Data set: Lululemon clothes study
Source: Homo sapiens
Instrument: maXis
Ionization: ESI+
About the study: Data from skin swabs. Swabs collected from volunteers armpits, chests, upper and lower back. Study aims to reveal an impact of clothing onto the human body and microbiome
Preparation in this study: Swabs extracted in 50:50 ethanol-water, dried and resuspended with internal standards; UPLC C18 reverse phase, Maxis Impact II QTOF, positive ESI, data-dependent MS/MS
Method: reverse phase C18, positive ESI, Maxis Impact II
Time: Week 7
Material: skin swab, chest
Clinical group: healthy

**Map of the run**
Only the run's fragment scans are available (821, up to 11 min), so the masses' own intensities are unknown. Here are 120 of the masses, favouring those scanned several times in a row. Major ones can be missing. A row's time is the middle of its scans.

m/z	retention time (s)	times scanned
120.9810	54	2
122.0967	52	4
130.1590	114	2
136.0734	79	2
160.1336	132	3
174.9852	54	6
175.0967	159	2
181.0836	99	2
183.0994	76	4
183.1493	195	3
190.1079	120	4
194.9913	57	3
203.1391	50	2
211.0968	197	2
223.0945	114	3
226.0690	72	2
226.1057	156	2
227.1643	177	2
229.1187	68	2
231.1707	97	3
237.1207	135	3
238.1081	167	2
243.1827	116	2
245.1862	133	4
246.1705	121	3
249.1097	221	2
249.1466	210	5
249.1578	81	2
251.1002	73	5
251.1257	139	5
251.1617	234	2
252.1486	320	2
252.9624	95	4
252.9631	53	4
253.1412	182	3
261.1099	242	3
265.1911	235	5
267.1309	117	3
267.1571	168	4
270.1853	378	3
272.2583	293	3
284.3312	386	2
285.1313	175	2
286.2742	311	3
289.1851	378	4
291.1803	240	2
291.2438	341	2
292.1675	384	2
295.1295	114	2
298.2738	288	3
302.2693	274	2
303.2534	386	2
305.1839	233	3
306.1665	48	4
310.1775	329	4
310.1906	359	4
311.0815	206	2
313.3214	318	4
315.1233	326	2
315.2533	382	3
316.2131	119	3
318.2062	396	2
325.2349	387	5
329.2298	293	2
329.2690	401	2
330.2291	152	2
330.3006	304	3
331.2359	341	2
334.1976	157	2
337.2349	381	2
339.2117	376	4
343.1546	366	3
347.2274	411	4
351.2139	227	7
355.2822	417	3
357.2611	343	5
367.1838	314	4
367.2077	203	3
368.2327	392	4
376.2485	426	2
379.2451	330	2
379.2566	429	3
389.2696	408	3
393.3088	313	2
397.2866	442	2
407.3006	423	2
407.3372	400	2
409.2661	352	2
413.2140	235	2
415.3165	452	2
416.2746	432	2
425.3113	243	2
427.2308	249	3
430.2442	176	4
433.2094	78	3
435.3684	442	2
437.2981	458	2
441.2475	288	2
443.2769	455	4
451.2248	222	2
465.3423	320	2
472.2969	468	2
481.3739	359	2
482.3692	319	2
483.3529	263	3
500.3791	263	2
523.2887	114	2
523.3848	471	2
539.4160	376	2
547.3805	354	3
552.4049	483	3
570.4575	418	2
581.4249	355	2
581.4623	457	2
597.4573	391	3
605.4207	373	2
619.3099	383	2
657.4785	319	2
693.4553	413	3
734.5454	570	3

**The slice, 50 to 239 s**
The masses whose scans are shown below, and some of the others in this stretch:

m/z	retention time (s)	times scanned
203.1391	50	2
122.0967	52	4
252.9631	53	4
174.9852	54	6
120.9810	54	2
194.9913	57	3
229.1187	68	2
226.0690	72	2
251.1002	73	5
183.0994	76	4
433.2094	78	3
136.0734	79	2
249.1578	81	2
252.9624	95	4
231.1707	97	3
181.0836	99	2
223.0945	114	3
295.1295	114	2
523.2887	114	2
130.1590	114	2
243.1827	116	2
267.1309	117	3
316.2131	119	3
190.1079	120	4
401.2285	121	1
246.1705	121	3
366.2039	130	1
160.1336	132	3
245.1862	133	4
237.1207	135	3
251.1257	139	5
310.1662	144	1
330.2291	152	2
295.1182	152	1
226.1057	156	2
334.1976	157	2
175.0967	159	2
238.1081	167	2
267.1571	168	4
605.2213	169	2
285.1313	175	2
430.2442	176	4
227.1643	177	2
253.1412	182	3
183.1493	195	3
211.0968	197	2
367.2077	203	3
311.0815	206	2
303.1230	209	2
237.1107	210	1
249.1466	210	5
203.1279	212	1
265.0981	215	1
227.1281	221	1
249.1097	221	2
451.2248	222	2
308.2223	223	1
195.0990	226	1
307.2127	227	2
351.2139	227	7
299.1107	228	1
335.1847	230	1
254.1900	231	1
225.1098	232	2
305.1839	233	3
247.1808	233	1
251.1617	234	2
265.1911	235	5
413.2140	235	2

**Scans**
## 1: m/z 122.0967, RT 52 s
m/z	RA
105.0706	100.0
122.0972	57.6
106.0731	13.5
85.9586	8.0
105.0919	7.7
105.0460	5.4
Composition C8H12N+; not identified further. (p = 1.00).
Fragment ions:
  122.0972 precursor
  105.0706 C8H9+

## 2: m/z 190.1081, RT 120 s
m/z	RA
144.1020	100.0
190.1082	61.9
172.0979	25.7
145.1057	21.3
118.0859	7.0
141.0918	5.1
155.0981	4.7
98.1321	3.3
Composition C8H16NO4+; not identified further. (p = 1.00).
Fragment ions:
  190.1082 precursor
  172.0979 C8H14NO3+
  144.1020 C7H14NO2+
  118.0859 C5H12NO2+

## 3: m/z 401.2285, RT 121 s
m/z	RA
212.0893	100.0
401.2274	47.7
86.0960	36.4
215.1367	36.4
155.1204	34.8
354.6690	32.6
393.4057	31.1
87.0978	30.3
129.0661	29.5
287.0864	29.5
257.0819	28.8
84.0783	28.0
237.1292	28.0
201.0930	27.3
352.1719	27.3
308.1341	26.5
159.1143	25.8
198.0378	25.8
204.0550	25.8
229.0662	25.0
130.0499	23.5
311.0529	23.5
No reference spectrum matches. Tentative formulas, best first: C19H33N2O7+, score 0.44. By mass alone: 86.0960 C5H12N+. Often a marker: 86.0960 (leucine or isoleucine immonium); isomers are possible.

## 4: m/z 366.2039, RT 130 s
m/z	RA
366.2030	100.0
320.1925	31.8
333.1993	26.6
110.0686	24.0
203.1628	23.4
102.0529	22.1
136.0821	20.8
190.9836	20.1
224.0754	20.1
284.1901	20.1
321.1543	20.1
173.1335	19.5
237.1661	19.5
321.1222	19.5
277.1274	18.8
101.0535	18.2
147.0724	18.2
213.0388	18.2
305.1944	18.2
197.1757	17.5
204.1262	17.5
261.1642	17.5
Tentative composition C18H28N3O5+. This spectrum alone may not be enough to confirm it.

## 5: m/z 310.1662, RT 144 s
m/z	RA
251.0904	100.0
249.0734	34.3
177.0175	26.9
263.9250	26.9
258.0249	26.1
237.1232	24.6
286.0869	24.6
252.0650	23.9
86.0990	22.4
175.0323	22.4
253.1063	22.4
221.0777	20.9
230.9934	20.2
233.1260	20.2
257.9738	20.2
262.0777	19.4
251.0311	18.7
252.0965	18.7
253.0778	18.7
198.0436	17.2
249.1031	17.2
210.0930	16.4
[M]+ of C16H24NO5; best candidate, uncertain: Sinapine, COc1cc(C=CC(=O)OCC[N+](C)(C)C)cc(OC)c1O. Much of the strong signal is not assigned to this ion.

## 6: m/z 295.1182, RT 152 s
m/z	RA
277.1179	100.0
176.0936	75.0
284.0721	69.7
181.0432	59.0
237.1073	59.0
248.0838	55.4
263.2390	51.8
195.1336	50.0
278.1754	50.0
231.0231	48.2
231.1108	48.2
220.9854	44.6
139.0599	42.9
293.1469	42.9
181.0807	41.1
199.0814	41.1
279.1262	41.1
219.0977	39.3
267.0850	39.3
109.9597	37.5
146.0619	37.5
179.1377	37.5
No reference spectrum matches. No confident formula. Precursor loses C2H4 to 267.0850.

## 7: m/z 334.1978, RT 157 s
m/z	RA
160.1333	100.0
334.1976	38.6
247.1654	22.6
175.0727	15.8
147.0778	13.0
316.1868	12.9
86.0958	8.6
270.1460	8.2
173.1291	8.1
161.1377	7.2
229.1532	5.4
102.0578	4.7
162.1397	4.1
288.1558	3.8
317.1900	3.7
Ion C14H28N3O6+, likely [M+H]+ of C14H27N3O6; structure open. (p = 0.97).
Candidates for C14H27N3O6 [M+H]+, with the chance of each:
  CCOC(=O)C(CC(C)C)NC(=O)C(CO)NC(=O)C(N)CO (in silico), p=12%
  not listed, p=88%
Fragment ions:
  334.1976 precursor
  316.1868 C14H26N3O5+
  270.1460 C12H20N3O4+
  247.1654 C11H23N2O4+
  229.1532 C11H21N2O3+
  175.0727 C6H11N2O4+
  173.1291 C8H17N2O2+
  160.1333 C8H18NO2+
  147.0778 C5H11N2O3+
  86.0958 C5H12N+

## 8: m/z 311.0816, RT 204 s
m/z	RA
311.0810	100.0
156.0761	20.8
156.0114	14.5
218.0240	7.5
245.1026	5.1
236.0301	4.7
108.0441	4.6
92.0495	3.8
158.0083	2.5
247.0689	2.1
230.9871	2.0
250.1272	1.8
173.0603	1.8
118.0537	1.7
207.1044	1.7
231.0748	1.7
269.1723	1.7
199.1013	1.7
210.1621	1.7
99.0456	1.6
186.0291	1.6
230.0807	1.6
Level 3: C12H14N4O4S | [M+H]+ | Sulfadimethoxine or isomer | COc1cc(NS(=O)(=O)c2ccc(N)cc2)nc(OC)n1.
Fragment ions:
  311.0810 precursor
  245.1026 C12H13N4O2+
  218.0240 C6H8N3O4S+
  156.0761 C6H10N3O2+
  156.0114 C6H6NO2S+
  108.0441 C6H6NO+
  92.0495 C6H6N+

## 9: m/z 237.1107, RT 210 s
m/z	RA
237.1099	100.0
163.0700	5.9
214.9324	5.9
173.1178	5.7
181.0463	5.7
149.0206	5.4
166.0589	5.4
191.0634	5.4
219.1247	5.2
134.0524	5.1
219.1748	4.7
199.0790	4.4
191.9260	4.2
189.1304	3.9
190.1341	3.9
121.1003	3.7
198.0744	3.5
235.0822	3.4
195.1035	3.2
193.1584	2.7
Tentative composition C11H18NaO4+. This ion alone may not settle the call.

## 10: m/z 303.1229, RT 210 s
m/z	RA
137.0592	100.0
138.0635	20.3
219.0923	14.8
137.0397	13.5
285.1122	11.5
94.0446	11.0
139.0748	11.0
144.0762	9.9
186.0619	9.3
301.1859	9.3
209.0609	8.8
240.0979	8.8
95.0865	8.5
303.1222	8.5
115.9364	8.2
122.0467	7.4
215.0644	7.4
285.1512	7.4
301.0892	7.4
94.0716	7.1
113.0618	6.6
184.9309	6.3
Tentative composition C17H19O5+. (p = 0.59).
Fragment ions:
  303.1222 precursor
  285.1122 C17H17O4+
  209.0609 C14H9O2+
  139.0748 C8H11O2+
  137.0592 C8H9O2+
  95.0865 C7H11+

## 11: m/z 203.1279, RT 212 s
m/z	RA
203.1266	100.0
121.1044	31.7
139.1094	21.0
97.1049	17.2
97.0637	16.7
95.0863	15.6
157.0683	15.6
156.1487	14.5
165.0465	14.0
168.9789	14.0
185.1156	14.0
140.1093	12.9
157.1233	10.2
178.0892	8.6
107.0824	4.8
Ion C10H19O4+, likely [M+H]+ of C10H18O4; structure open.

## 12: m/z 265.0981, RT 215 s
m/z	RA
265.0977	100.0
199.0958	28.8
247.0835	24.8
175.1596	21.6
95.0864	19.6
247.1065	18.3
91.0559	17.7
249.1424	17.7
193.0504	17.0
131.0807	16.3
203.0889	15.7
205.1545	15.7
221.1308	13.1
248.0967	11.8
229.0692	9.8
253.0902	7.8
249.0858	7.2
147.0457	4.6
Tentative composition C16H13N2O2+. This scan alone may not settle the call.

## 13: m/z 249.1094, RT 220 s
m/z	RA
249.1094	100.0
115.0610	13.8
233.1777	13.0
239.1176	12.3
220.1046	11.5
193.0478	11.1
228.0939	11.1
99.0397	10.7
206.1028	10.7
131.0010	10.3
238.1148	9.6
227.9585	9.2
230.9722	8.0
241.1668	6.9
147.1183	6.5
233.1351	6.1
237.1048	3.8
Tentative composition C12H18NaO4+. This ion alone may not settle the call.

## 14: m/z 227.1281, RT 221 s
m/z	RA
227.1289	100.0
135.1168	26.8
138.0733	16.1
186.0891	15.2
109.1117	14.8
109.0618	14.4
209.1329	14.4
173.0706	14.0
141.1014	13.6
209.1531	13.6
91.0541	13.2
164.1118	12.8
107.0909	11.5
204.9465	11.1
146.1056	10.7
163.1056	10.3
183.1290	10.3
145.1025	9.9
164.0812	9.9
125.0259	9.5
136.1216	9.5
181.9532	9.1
Composition C12H19O4+; not identified further. This scan alone may not settle the call. Much of the strong signal is not assigned to this ion.

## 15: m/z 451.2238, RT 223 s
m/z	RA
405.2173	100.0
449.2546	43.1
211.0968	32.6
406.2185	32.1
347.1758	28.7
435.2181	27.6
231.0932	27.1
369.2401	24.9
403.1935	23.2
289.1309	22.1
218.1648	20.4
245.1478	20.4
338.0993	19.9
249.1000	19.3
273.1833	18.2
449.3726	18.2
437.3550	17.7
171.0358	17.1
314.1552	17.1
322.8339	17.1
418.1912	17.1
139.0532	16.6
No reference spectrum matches. No confident formula. Precursor loses CH2O2 to 405.2173.

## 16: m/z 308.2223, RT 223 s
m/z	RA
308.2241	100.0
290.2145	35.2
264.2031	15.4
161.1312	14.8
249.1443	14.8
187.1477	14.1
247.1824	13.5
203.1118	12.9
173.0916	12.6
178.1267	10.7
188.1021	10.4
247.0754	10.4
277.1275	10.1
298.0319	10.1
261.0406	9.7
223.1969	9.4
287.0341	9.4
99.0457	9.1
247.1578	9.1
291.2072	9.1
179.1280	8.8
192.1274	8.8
Tentative composition C18H30NO3+. This scan alone may not settle the call.

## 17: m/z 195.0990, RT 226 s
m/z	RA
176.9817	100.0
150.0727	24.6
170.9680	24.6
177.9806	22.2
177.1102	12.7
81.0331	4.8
Tentative composition C9H16NaO3+. This scan alone may not settle the call. Much of the strong signal is not assigned to this ion.

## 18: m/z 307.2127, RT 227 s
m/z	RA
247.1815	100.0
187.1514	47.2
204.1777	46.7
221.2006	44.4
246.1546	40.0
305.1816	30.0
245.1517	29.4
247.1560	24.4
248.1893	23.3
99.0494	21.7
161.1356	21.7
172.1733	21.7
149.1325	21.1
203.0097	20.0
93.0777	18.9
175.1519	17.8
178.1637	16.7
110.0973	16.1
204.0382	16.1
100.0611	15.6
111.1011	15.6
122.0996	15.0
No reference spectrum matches. No confident formula. By mass alone: 110.0973 C7H12N+.

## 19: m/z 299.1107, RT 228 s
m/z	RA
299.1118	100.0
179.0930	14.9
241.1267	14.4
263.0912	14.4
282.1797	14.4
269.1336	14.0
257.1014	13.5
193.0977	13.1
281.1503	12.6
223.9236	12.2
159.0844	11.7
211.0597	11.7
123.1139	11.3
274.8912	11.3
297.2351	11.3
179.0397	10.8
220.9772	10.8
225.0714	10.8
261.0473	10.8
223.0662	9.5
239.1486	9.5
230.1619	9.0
Composition C12H20NaO7+; not identified further. This ion alone may not settle the call.

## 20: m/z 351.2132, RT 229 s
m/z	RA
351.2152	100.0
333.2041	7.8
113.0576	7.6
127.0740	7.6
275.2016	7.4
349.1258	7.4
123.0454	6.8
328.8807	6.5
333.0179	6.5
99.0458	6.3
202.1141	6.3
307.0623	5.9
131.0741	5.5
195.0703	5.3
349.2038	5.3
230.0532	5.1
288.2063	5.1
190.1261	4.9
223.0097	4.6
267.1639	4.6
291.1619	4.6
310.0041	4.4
Tentative composition C20H31O5+. This scan alone may not settle the call.

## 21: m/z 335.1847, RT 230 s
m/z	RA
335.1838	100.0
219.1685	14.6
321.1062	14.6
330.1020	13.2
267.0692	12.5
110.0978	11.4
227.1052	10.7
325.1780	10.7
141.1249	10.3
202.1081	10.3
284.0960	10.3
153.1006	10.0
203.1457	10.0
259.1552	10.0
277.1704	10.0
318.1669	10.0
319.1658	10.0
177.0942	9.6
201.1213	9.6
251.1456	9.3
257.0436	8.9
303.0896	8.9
Tentative composition C17H28NaO5+. This ion alone may not settle the call.

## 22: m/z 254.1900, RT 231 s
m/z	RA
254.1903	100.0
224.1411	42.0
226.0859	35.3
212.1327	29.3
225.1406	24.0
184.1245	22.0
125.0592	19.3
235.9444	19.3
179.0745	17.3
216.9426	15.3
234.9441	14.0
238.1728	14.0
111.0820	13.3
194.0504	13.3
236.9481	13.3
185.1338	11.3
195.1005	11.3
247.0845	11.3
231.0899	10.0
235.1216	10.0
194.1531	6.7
Tentative composition C18H24N+. This scan alone may not settle the call.

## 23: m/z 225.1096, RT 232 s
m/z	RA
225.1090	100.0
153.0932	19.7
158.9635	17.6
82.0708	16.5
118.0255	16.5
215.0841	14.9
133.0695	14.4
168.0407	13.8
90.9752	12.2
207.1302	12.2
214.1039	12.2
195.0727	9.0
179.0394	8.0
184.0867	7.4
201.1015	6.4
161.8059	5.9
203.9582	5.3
Composition C10H18NaO4+; not identified further. This ion alone may not settle the call.

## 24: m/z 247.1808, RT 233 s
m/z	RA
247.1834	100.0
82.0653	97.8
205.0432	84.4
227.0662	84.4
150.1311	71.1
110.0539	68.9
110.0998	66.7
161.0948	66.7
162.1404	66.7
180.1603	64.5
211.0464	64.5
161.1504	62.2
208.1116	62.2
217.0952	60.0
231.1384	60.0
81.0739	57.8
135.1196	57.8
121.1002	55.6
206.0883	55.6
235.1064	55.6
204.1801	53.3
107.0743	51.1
Tentative composition C15H23N2O+. This ion alone may not settle the call. Much of the strong signal is not assigned to this ion.

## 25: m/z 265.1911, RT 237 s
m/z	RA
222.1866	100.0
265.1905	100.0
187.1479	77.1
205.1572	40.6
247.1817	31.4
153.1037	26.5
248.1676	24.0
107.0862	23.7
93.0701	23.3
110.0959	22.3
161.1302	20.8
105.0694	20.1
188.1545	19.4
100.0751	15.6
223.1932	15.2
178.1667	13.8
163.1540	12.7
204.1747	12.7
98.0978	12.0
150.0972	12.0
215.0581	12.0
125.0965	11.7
Tentative composition C15H25N2O2+. (p = 0.75).
Fragment ions:
  265.1905 precursor
  248.1676 C15H22NO2+
  247.1817 C15H23N2O+
  222.1866 C14H24NO+
  205.1572 C14H21O+
  204.1747 C14H22N+
  187.1479 C14H19+
  161.1302 C7H17N2O2+
  153.1037 C8H13N2O+
  125.0965 C8H13O+
  110.0959 C7H12N+
  107.0862 C8H11+
  105.0694 C8H9+
  100.0751 C5H10NO+
  98.0978 C6H12N+
  93.0701 C7H9+

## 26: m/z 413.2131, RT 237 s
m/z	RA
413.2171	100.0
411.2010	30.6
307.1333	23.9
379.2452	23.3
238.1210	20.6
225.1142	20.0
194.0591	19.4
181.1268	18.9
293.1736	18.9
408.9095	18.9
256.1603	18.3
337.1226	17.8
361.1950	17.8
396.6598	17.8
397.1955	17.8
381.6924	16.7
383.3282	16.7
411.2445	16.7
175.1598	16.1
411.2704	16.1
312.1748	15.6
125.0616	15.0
Tentative composition C19H34NaO8+. This ion alone may not settle the call.

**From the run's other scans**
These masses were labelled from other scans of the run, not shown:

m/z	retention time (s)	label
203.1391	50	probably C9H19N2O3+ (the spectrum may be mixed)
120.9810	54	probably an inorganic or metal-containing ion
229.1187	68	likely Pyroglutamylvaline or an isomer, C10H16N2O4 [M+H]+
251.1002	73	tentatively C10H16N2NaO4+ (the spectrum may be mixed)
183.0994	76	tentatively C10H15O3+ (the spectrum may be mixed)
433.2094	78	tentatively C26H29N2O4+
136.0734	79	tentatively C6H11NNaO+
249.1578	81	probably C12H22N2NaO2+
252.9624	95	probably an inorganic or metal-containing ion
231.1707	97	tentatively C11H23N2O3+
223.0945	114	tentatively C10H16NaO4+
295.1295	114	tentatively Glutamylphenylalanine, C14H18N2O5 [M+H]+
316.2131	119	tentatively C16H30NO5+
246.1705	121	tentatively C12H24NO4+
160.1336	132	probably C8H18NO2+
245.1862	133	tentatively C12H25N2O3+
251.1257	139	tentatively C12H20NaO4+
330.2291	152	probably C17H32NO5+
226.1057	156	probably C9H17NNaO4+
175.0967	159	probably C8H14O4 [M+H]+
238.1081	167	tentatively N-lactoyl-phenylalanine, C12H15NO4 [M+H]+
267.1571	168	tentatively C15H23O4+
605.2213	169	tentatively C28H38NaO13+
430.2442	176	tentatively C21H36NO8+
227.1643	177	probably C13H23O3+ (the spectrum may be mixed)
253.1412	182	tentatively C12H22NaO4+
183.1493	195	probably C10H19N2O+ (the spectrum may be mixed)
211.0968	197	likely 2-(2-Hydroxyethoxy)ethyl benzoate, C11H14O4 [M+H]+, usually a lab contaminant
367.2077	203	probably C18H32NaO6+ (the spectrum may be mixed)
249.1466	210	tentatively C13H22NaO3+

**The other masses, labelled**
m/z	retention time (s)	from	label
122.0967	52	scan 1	C8H12N+
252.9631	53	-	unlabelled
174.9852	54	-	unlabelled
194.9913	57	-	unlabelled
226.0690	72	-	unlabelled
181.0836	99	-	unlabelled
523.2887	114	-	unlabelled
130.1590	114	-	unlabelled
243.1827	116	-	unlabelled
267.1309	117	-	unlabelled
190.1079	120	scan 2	C8H16NO4+
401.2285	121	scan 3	unlabelled
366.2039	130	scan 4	tentatively C18H28N3O5+
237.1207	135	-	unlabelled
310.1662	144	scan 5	tentatively Sinapine, C16H24NO5 [M]+ (the spectrum may be mixed)
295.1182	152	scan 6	unlabelled
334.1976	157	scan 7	probably C14H27N3O6 [M+H]+
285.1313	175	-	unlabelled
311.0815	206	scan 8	tentatively Sulfadimethoxine or an isomer, C12H14N4O4S [M+H]+, often an added standard
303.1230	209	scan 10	tentatively C17H19O5+
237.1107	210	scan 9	tentatively C11H18NaO4+
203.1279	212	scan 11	probably C10H18O4 [M+H]+
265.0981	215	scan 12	tentatively C16H13N2O2+
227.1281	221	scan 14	probably C12H19O4+ (the spectrum may be mixed)
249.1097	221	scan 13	tentatively C12H18NaO4+
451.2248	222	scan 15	unlabelled
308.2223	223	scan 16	tentatively C18H30NO3+
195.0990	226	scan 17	tentatively C9H16NaO3+ (the spectrum may be mixed)
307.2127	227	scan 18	unlabelled
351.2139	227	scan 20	tentatively C20H31O5+
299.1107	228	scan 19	probably C12H20NaO7+
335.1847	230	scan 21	tentatively C17H28NaO5+
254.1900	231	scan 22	tentatively C18H24N+
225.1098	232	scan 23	probably C10H18NaO4+
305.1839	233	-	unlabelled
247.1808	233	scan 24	tentatively C15H23N2O+ (the spectrum may be mixed)
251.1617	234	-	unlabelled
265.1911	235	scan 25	tentatively C15H25N2O2+
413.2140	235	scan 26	tentatively C19H34NaO8+